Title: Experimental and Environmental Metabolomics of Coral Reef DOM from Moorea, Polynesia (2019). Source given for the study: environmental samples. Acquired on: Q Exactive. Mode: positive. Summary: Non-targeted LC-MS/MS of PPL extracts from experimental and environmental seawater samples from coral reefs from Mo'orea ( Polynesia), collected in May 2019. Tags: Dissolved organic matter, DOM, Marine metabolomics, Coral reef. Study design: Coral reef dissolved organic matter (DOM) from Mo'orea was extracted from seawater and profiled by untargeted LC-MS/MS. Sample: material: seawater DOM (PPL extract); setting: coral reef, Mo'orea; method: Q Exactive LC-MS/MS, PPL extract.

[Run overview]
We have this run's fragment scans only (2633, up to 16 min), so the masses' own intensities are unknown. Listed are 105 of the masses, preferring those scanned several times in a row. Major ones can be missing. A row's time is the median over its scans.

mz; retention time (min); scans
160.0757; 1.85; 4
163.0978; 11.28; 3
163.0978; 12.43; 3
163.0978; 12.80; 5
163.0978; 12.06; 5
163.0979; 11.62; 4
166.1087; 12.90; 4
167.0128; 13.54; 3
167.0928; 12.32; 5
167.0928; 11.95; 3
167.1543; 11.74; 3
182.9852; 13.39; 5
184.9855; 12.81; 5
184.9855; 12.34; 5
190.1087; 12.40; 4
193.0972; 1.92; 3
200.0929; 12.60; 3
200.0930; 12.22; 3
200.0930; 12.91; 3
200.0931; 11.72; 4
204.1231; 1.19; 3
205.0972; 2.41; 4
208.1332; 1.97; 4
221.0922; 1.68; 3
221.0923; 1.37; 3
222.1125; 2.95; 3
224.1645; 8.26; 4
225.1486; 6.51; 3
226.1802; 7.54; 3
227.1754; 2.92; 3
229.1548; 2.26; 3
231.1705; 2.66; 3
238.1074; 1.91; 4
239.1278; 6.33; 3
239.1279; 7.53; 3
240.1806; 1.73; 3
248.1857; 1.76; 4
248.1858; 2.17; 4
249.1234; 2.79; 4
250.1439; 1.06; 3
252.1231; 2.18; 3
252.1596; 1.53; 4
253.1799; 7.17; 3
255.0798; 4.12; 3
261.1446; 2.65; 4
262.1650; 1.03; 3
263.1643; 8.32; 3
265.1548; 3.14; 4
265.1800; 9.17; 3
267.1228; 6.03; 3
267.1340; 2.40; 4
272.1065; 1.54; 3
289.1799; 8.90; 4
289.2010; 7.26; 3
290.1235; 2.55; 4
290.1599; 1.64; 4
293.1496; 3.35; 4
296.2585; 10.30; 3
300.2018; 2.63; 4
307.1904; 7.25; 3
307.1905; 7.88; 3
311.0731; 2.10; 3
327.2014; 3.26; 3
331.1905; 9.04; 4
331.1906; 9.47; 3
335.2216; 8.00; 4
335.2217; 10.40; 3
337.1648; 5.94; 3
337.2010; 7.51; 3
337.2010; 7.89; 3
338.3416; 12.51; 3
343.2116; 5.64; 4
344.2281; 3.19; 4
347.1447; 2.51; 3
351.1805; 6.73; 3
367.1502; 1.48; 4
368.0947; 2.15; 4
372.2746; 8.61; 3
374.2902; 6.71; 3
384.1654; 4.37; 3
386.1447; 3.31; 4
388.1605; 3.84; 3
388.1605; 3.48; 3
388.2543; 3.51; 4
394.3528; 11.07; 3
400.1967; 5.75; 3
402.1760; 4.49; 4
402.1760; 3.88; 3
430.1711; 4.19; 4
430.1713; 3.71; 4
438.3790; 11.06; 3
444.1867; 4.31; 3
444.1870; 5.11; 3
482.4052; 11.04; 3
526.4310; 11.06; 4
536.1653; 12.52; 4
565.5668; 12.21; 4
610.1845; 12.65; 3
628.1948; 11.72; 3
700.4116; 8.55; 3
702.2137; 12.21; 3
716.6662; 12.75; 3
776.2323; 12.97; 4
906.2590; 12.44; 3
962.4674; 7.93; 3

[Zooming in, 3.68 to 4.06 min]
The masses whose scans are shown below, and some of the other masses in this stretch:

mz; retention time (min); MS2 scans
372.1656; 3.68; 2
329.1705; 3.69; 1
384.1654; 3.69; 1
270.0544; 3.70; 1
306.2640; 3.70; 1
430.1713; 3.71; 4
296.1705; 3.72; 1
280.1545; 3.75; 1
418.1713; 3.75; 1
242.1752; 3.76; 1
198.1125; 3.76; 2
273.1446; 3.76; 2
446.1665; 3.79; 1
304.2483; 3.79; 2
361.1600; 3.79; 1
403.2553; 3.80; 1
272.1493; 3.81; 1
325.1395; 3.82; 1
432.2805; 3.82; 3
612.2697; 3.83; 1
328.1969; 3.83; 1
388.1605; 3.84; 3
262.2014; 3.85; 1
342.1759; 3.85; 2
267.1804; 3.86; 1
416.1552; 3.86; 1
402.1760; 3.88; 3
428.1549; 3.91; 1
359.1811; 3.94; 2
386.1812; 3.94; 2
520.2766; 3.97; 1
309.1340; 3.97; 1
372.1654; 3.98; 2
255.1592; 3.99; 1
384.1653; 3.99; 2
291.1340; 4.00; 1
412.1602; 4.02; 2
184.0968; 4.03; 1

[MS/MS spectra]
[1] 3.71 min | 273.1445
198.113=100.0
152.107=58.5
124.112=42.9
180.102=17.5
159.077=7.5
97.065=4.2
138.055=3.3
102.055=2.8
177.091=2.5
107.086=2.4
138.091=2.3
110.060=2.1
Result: C12H21N2O5+; most likely C12H20N2O5 as [M+H]+. No structure assigned. (p = 0.95). Class: Carboxylic acids and derivatives.
Peak assignments: m/z 97.065 C6H9O+; m/z 124.112 C8H14N+; m/z 152.107 C9H14NO+; m/z 159.077 C6H11N2O3+; m/z 180.102 C10H14NO2+ (loss of C2H7NO3); m/z 198.113 C10H16NO3+ (loss of C2H5NO2)

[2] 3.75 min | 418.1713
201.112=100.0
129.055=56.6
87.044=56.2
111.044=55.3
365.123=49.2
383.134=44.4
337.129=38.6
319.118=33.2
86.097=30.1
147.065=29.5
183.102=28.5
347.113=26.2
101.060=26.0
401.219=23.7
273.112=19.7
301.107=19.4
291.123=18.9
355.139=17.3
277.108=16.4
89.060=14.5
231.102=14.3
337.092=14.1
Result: Tentative composition C18H28NO10+. (p = 0.76).
Peak assignments: m/z 87.044 C4H7O2+; m/z 89.060 C4H9O2+; m/z 101.060 C5H9O2+; m/z 111.044 C6H7O2+; m/z 129.055 C6H9O3+; m/z 147.065 C6H11O4+; m/z 183.102 C10H15O3+; m/z 201.112 C10H17O4+; m/z 273.112 C16H17O4+; m/z 277.108 C15H17O5+; m/z 291.123 C16H19O5+; m/z 301.107 C17H17O5+; m/z 319.118 C17H19O6+; m/z 337.092 C16H17O8+; m/z 337.129 C17H21O7+; m/z 347.113 C18H19O7+; m/z 355.139 C17H23O8+ (loss of CH5NO2); m/z 365.123 C18H21O8+ (loss of 2 H2O + NH3); m/z 383.134 C18H23O9+ (loss of H2O + NH3)

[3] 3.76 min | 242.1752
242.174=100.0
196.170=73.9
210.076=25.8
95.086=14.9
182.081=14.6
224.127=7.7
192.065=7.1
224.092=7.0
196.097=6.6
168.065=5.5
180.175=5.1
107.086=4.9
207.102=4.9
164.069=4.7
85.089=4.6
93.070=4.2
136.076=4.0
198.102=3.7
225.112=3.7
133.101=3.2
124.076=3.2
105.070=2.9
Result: C13H24NO3+; most likely C13H23NO3 as [M+H]+. No structure assigned. (p = 0.84).
Peak assignments: m/z 93.070 C7H9+; m/z 95.086 C7H11+; m/z 107.086 C8H11+; m/z 124.076 C7H10NO+; m/z 133.101 C10H13+; m/z 180.175 C12H22N+ (loss of CH2O3); m/z 196.170 C12H22NO+ (loss of CH2O2); m/z 242.174 precursor

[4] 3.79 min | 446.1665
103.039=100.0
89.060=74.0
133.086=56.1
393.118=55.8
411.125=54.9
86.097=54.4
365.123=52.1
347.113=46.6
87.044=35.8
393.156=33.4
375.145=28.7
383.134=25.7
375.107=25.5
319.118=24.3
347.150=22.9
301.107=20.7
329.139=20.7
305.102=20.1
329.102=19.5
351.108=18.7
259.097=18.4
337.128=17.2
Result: The ion is C19H28NO11+. (p = 0.94).
Peak assignments: m/z 87.044 C4H7O2+; m/z 89.060 C4H9O2+; m/z 103.039 C4H7O3+; m/z 133.086 C6H13O3+; m/z 301.107 C17H17O5+; m/z 305.102 C16H17O6+; m/z 319.118 C17H19O6+; m/z 329.102 C18H17O6+; m/z 337.128 C17H21O7+; m/z 347.113 C18H19O7+; m/z 351.108 C17H19O8+; m/z 365.123 C18H21O8+; m/z 375.107 C19H19O8+; m/z 383.134 C18H23O9+ (loss of CH5NO2); m/z 393.118 C19H21O9+ (loss of 2 H2O + NH3)

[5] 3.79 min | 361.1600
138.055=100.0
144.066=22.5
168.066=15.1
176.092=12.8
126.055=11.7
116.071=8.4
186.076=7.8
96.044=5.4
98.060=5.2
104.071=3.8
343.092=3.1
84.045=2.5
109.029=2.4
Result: Tentative composition C15H25N2O8+. (p = 0.62).
Candidates, with the chance of each: COC(=O)C(C)NC(=O)C(C)OC1C(O)C2COC(O2)C1NC(C)=O as [M+H]+ (in silico) (0.09); COC(=O)C(C)NC(=O)C(C)OC1C(O)C(CO)OC(O)C1NC(C)=O as [M+H-H2O]+ (in silico) (0.04); something else (0.87)
Peak assignments: m/z 96.044 C5H6NO+; m/z 98.060 C5H8NO+; m/z 116.071 C5H10NO2+; m/z 126.055 C6H8NO2+; m/z 138.055 C7H8NO2+; m/z 144.066 C6H10NO3+; m/z 168.066 C8H10NO3+; m/z 176.092 C7H14NO4+; m/z 186.076 C8H12NO4+

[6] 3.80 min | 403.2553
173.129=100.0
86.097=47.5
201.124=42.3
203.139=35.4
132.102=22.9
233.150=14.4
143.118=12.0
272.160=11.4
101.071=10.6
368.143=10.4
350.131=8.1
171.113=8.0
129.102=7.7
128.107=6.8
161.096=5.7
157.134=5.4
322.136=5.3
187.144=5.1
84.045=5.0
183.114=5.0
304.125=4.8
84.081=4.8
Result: C18H35N4O6+; most likely C18H34N4O6 as [M+H]+. No structure assigned. (p = 0.95).
Peak assignments: m/z 84.045 C4H6NO+; m/z 84.081 C5H10N+; m/z 86.097 C5H12N+; m/z 101.071 C4H9N2O+; m/z 128.107 C7H14NO+; m/z 129.102 C6H13N2O+; m/z 132.102 C6H14NO2+; m/z 143.118 C7H15N2O+; m/z 157.134 C8H17N2O+; m/z 161.096 C11H13O+; m/z 171.113 C8H15N2O2+; m/z 173.129 C8H17N2O2+; m/z 183.114 C9H15N2O2+; m/z 187.144 C9H19N2O2+; m/z 201.124 C9H17N2O3+; m/z 203.139 C9H19N2O3+; m/z 233.150 C10H21N2O4+; m/z 272.160 C12H22N3O4+

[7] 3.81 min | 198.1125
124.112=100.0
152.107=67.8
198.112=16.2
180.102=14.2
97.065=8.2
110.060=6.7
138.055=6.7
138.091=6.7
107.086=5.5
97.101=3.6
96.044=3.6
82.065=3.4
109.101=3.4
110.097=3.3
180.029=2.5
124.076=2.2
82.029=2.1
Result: The ion is C10H16NO3+. (p = 1.00).
Peak assignments: m/z 97.065 C6H9O+; m/z 107.086 C8H11+ (loss of C2H5NO3); m/z 110.060 C6H8NO+ (loss of C4H8O2); m/z 124.112 C8H14N+ (loss of C2H2O3); m/z 138.055 C7H8NO2+ (loss of C3H8O); m/z 138.091 C8H12NO+ (loss of C2H4O2); m/z 152.107 C9H14NO+ (loss of CH2O2); m/z 180.102 C10H14NO2+ (loss of H2O); m/z 198.112 precursor

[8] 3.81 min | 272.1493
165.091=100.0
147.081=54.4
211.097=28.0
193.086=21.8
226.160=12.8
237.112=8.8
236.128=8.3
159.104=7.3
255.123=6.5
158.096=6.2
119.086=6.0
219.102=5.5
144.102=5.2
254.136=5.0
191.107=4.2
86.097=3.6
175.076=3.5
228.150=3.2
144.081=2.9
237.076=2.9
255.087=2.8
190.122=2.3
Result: The ion is C13H22NO5+. (p = 1.00).
Peak assignments: m/z 119.086 C9H11+; m/z 147.081 C10H11O+; m/z 158.096 C11H12N+; m/z 165.091 C10H13O2+; m/z 191.107 C12H15O2+; m/z 193.086 C11H13O3+; m/z 211.097 C11H15O4+ (loss of C2H7NO); m/z 219.102 C13H15O3+ (loss of 2 H2O + NH3); m/z 236.128 C13H18NO3+ (loss of 2 H2O); m/z 237.112 C13H17O4+ (loss of H2O + NH3); m/z 255.123 C13H19O5+ (loss of NH3)

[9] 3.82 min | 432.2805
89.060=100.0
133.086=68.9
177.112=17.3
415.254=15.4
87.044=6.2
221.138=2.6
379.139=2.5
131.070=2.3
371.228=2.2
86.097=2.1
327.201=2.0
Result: [M+NH4]+ of C18H38O10, probably Nonaethylene glycol, OCCOCCOCCOCCOCCOCCOCCOCCOCCO. (p = 0.88).
Candidates for C18H38O10 [M+NH4]+, with the chance of each: Nonaethylene glycol, OCCOCCOCCOCCOCCOCCOCCOCCOCCO (0.88); something else (0.12)
Peak assignments: m/z 87.044 C4H7O2+; m/z 89.060 C4H9O2+ (piece *CCOCCO); m/z 133.086 C6H13O3+ (piece *CCOCCOCCO); m/z 177.112 C8H17O4+ (piece *CCOCCOCCOCCO); m/z 415.254 C18H39O10+ (loss of NH3)

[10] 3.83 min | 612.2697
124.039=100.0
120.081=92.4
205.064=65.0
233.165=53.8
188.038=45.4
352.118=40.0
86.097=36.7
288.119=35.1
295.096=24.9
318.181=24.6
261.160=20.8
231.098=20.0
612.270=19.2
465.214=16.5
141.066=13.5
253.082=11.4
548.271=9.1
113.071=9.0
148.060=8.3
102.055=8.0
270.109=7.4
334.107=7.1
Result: Tentative composition C27H42N5O9S+. (p = 0.58).
Peak assignments: m/z 86.097 C5H12N+; m/z 102.055 C4H8NO2+; m/z 113.071 C5H9N2O+; m/z 120.081 C8H10N+; m/z 124.039 C6H6NO2+; m/z 141.066 C6H9N2O2+; m/z 148.060 C5H10NO4+; m/z 188.038 C7H10NO3S+; m/z 231.098 C9H15N2O5+; m/z 233.165 C14H21N2O+; m/z 253.082 C11H13N2O5+; m/z 261.160 C15H21N2O2+; m/z 270.109 C11H16N3O5+; m/z 288.119 C11H18N3O6+; m/z 318.181 C17H24N3O3+; m/z 352.118 C12H22N3O7S+; m/z 548.271 C26H38N5O8+ (loss of CH4OS); m/z 612.270 precursor

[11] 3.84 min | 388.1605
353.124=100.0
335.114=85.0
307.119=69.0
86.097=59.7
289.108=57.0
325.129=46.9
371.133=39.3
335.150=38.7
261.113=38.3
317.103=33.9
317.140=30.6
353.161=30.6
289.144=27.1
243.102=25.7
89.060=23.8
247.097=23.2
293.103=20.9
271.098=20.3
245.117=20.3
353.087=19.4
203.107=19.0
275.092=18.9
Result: The ion is C17H26NO9+. (p = 1.00). Class: Prenol lipids.
Peak assignments: m/z 89.060 C4H9O2+; m/z 203.107 C13H15O2+; m/z 243.102 C15H15O3+; m/z 245.117 C15H17O3+; m/z 247.097 C14H15O4+; m/z 261.113 C15H17O4+; m/z 271.098 C16H15O4+; m/z 275.092 C15H15O5+; m/z 293.103 C15H17O6+; m/z 307.119 C16H19O6+; m/z 325.129 C16H21O7+ (loss of CH5NO2); m/z 335.114 C17H19O7+ (loss of 2 H2O + NH3); m/z 371.133 C17H23O9+ (loss of NH3)

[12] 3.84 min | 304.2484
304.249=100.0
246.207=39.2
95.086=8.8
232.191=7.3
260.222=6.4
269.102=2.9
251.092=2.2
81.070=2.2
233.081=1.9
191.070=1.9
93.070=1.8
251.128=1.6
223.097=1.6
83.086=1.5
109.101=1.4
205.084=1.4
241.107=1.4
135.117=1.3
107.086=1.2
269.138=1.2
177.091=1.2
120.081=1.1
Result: Ranked ion formulas (unconfirmed): C16H34NO4+, score 0.53. Under C16H34NO4+: assigned ions: 260.222 C14H30NO3+, 246.207 C13H28NO3+, 232.191 C12H26NO3+, 95.086 C7H11+, 93.070 C7H9+, 81.070 C6H9+. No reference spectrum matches.

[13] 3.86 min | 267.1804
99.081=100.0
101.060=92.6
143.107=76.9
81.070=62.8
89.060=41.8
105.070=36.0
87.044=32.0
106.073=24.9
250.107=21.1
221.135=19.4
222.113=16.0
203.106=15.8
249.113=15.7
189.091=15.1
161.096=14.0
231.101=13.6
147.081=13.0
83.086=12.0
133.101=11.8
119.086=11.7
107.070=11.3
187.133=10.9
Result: C12H27O6+; most likely C12H26O6 as [M+H]+. No structure assigned. (p = 0.95).
Peak assignments: m/z 81.070 C6H9+; m/z 83.086 C6H11+; m/z 87.044 C4H7O2+; m/z 89.060 C4H9O2+; m/z 99.081 C6H11O+; m/z 101.060 C5H9O2+; m/z 105.070 C8H9+; m/z 107.070 C4H11O3+; m/z 119.086 C9H11+; m/z 133.101 C10H13+; m/z 143.107 C8H15O2+; m/z 187.133 C10H19O3+

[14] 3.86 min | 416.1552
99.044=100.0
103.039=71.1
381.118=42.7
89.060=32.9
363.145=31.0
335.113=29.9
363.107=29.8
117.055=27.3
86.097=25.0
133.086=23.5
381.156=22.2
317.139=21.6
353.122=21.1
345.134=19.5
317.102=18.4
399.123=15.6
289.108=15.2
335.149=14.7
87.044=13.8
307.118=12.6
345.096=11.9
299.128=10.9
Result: The ion is C18H26NO10+. (p = 0.99).
Peak assignments: m/z 87.044 C4H7O2+; m/z 89.060 C4H9O2+; m/z 99.044 C5H7O2+; m/z 103.039 C4H7O3+; m/z 117.055 C5H9O3+; m/z 133.086 C6H13O3+; m/z 289.108 C16H17O5+; m/z 307.118 C16H19O6+; m/z 317.102 C17H17O6+; m/z 335.113 C17H19O7+; m/z 345.096 C18H17O7+; m/z 363.107 C18H19O8+ (loss of 2 H2O + NH3); m/z 381.118 C18H21O9+ (loss of H2O + NH3)

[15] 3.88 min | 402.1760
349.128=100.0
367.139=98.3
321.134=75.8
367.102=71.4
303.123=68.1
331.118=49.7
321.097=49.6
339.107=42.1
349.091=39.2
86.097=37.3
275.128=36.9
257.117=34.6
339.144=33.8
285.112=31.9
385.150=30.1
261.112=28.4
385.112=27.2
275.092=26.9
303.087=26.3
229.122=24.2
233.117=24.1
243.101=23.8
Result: The ion is C18H28NO9+. (p = 1.00).
Peak assignments: m/z 229.122 C15H17O2+; m/z 233.117 C14H17O3+; m/z 243.101 C15H15O3+; m/z 257.117 C16H17O3+; m/z 261.112 C15H17O4+; m/z 275.092 C15H15O5+; m/z 275.128 C16H19O4+; m/z 285.112 C17H17O4+; m/z 303.087 C16H15O6+; m/z 303.123 C17H19O5+; m/z 321.097 C16H17O7+; m/z 321.134 C17H21O6+; m/z 331.118 C18H19O6+; m/z 339.107 C16H19O8+; m/z 339.144 C17H23O7+ (loss of CH5NO2); m/z 349.128 C18H21O7+ (loss of 2 H2O + NH3); m/z 367.139 C18H23O8+ (loss of H2O + NH3); m/z 385.150 C18H25O9+ (loss of NH3)

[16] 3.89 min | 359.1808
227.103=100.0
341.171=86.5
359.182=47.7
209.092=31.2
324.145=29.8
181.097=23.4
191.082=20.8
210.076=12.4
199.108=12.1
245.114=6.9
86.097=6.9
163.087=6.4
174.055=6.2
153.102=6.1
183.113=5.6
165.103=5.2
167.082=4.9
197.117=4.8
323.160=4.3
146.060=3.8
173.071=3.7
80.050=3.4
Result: C16H27N2O7+; most likely C16H26N2O7 as [M+H]+. No structure assigned. (p = 0.85).
Peak assignments: m/z 86.097 C5H12N+; m/z 153.102 C8H13N2O+; m/z 163.087 C9H11N2O+; m/z 165.103 C9H13N2O+; m/z 167.082 C8H11N2O2+; m/z 174.055 C10H8NO2+; m/z 181.097 C9H13N2O2+; m/z 183.113 C9H15N2O2+; m/z 191.082 C10H11N2O2+; m/z 197.117 C11H17O3+; m/z 199.108 C9H15N2O3+; m/z 209.092 C10H13N2O3+; m/z 210.076 C10H12NO4+; m/z 227.103 C10H15N2O4+; m/z 245.114 C10H17N2O5+; m/z 323.160 C16H23N2O5+ (loss of 2 H2O); m/z 324.145 C16H22NO6+ (loss of H2O + NH3); m/z 341.171 C16H25N2O6+ (loss of H2O); m/z 359.182 precursor

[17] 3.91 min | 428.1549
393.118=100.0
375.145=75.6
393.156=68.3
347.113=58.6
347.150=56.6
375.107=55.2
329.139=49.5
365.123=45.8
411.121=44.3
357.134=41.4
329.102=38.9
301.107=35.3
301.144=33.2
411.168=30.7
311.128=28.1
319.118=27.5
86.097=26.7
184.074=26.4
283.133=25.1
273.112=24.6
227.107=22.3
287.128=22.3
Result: The ion is C19H26NO10+. (p = 0.99).
Peak assignments: m/z 227.107 C15H15O2+; m/z 273.112 C16H17O4+; m/z 283.133 C18H19O3+; m/z 287.128 C17H19O4+; m/z 301.107 C17H17O5+; m/z 301.144 C18H21O4+; m/z 319.118 C17H19O6+; m/z 329.102 C18H17O6+; m/z 347.113 C18H19O7+; m/z 365.123 C18H21O8+ (loss of CH5NO2); m/z 375.107 C19H19O8+ (loss of 2 H2O + NH3); m/z 393.118 C19H21O9+ (loss of H2O + NH3)

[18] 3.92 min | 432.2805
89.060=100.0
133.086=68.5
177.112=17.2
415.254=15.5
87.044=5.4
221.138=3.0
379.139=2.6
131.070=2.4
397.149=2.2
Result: [M+NH4]+ of C18H38O10, probably Nonaethylene glycol, OCCOCCOCCOCCOCCOCCOCCOCCOCCO. (p = 0.88). Class: Organooxygen compounds.
Candidates for C18H38O10 [M+NH4]+, with the chance of each: Nonaethylene glycol, OCCOCCOCCOCCOCCOCCOCCOCCOCCO (0.88); something else (0.12)
Peak assignments: m/z 87.044 C4H7O2+; m/z 89.060 C4H9O2+ (piece *CCOCCO); m/z 133.086 C6H13O3+ (piece *CCOCCOCCO); m/z 177.112 C8H17O4+ (piece *CCOCCOCCOCCO); m/z 415.254 C18H39O10+ (loss of NH3)

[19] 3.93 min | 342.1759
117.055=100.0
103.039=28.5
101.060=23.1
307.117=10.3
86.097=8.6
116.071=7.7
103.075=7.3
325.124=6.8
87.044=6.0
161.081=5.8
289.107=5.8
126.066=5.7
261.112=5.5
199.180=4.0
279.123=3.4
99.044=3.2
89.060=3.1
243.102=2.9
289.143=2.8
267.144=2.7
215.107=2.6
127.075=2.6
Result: [M+NH4]+ of C13H24O9; a weak lead is COC(=O)COCCOCCOCCOCCOCC(=O)O or something close to it. (p = 0.50).
Candidates for C13H24O9 [M+NH4]+, with the chance of each: COC(=O)COCCOCCOCCOCCOCC(=O)O (0.24); something else (0.76)
Peak assignments: m/z 87.044 C4H7O2+; m/z 101.060 C5H9O2+; m/z 103.039 C4H7O3+; m/z 103.075 C5H11O2+; m/z 117.055 C5H9O3+; m/z 161.081 C7H13O4+

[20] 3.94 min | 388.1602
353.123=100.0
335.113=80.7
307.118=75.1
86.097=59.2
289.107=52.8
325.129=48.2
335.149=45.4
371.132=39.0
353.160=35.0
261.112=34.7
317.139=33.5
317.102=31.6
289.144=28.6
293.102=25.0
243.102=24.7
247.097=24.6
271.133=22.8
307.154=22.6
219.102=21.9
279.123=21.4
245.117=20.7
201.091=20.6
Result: The ion is C17H26NO9+. (p = 1.00). Class: Prenol lipids.
Peak assignments: m/z 201.091 C13H13O2+; m/z 219.102 C13H15O3+; m/z 243.102 C15H15O3+; m/z 245.117 C15H17O3+; m/z 247.097 C14H15O4+; m/z 261.112 C15H17O4+; m/z 279.123 C15H19O5+; m/z 289.107 C16H17O5+; m/z 293.102 C15H17O6+; m/z 307.118 C16H19O6+; m/z 317.102 C17H17O6+; m/z 325.129 C16H21O7+ (loss of CH5NO2); m/z 335.113 C17H19O7+ (loss of 2 H2O + NH3); m/z 353.123 C17H21O8+ (loss of H2O + NH3)

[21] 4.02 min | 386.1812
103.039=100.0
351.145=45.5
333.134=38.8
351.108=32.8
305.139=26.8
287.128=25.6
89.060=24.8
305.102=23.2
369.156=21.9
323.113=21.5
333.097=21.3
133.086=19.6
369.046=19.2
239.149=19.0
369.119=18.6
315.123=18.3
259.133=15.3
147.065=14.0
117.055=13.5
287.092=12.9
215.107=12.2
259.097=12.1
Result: The ion is C18H28NO8+. (p = 1.00).
Peak assignments: m/z 89.060 C4H9O2+; m/z 103.039 C4H7O3+; m/z 117.055 C5H9O3+; m/z 133.086 C6H13O3+; m/z 147.065 C6H11O4+; m/z 239.149 C10H23O6+; m/z 259.097 C15H15O4+; m/z 259.133 C16H19O3+; m/z 287.092 C16H15O5+; m/z 287.128 C17H19O4+; m/z 305.102 C16H17O6+; m/z 305.139 C17H21O5+; m/z 315.123 C18H19O5+; m/z 323.113 C16H19O7+; m/z 333.134 C18H21O6+ (loss of 2 H2O + NH3); m/z 351.145 C18H23O7+ (loss of H2O + NH3); m/z 369.156 C18H25O8+ (loss of NH3)

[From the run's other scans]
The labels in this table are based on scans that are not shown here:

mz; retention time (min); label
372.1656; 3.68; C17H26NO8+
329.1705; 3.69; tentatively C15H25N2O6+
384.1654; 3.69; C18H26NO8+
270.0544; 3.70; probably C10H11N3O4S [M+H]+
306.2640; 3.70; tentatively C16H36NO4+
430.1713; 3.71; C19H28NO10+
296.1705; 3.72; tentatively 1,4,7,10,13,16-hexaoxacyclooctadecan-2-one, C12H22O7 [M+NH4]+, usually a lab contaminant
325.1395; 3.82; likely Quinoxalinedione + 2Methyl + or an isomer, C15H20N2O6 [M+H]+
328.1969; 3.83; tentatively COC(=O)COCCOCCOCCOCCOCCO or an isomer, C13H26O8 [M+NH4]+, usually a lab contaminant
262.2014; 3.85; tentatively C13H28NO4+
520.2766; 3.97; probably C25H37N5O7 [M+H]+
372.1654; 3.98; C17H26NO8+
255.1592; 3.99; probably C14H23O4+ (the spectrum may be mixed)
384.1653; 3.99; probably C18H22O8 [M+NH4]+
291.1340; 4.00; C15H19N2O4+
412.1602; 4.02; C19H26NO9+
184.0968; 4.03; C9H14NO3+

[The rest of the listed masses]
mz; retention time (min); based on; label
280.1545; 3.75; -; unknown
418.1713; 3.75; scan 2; tentatively C18H28NO10+
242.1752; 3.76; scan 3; probably C13H23NO3 [M+H]+
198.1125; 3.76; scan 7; C10H16NO3+
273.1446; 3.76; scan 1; probably C12H20N2O5 [M+H]+
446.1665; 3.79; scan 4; C19H28NO11+
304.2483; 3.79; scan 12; unknown
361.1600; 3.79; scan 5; tentatively C15H25N2O8+
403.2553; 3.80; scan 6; probably C18H34N4O6 [M+H]+
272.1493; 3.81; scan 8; C13H22NO5+
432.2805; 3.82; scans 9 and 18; likely Nonaethylene glycol, C18H38O10 [M+NH4]+, usually a lab contaminant
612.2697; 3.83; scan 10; tentatively C27H42N5O9S+
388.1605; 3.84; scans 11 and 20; C17H26NO9+
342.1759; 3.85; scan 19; tentatively COC(=O)COCCOCCOCCOCCOCC(=O)O or an isomer, C13H24O9 [M+NH4]+, usually a lab contaminant
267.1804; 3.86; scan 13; probably C12H26O6 [M+H]+, in a PEG-type series, so probably a contaminant
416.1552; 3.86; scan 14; C18H26NO10+
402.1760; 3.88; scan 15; C18H28NO9+
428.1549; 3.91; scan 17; C19H26NO10+
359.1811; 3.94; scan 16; probably C16H26N2O7 [M+H]+
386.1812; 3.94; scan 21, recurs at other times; C18H28NO8+ (perhaps background, or a peak's tail)
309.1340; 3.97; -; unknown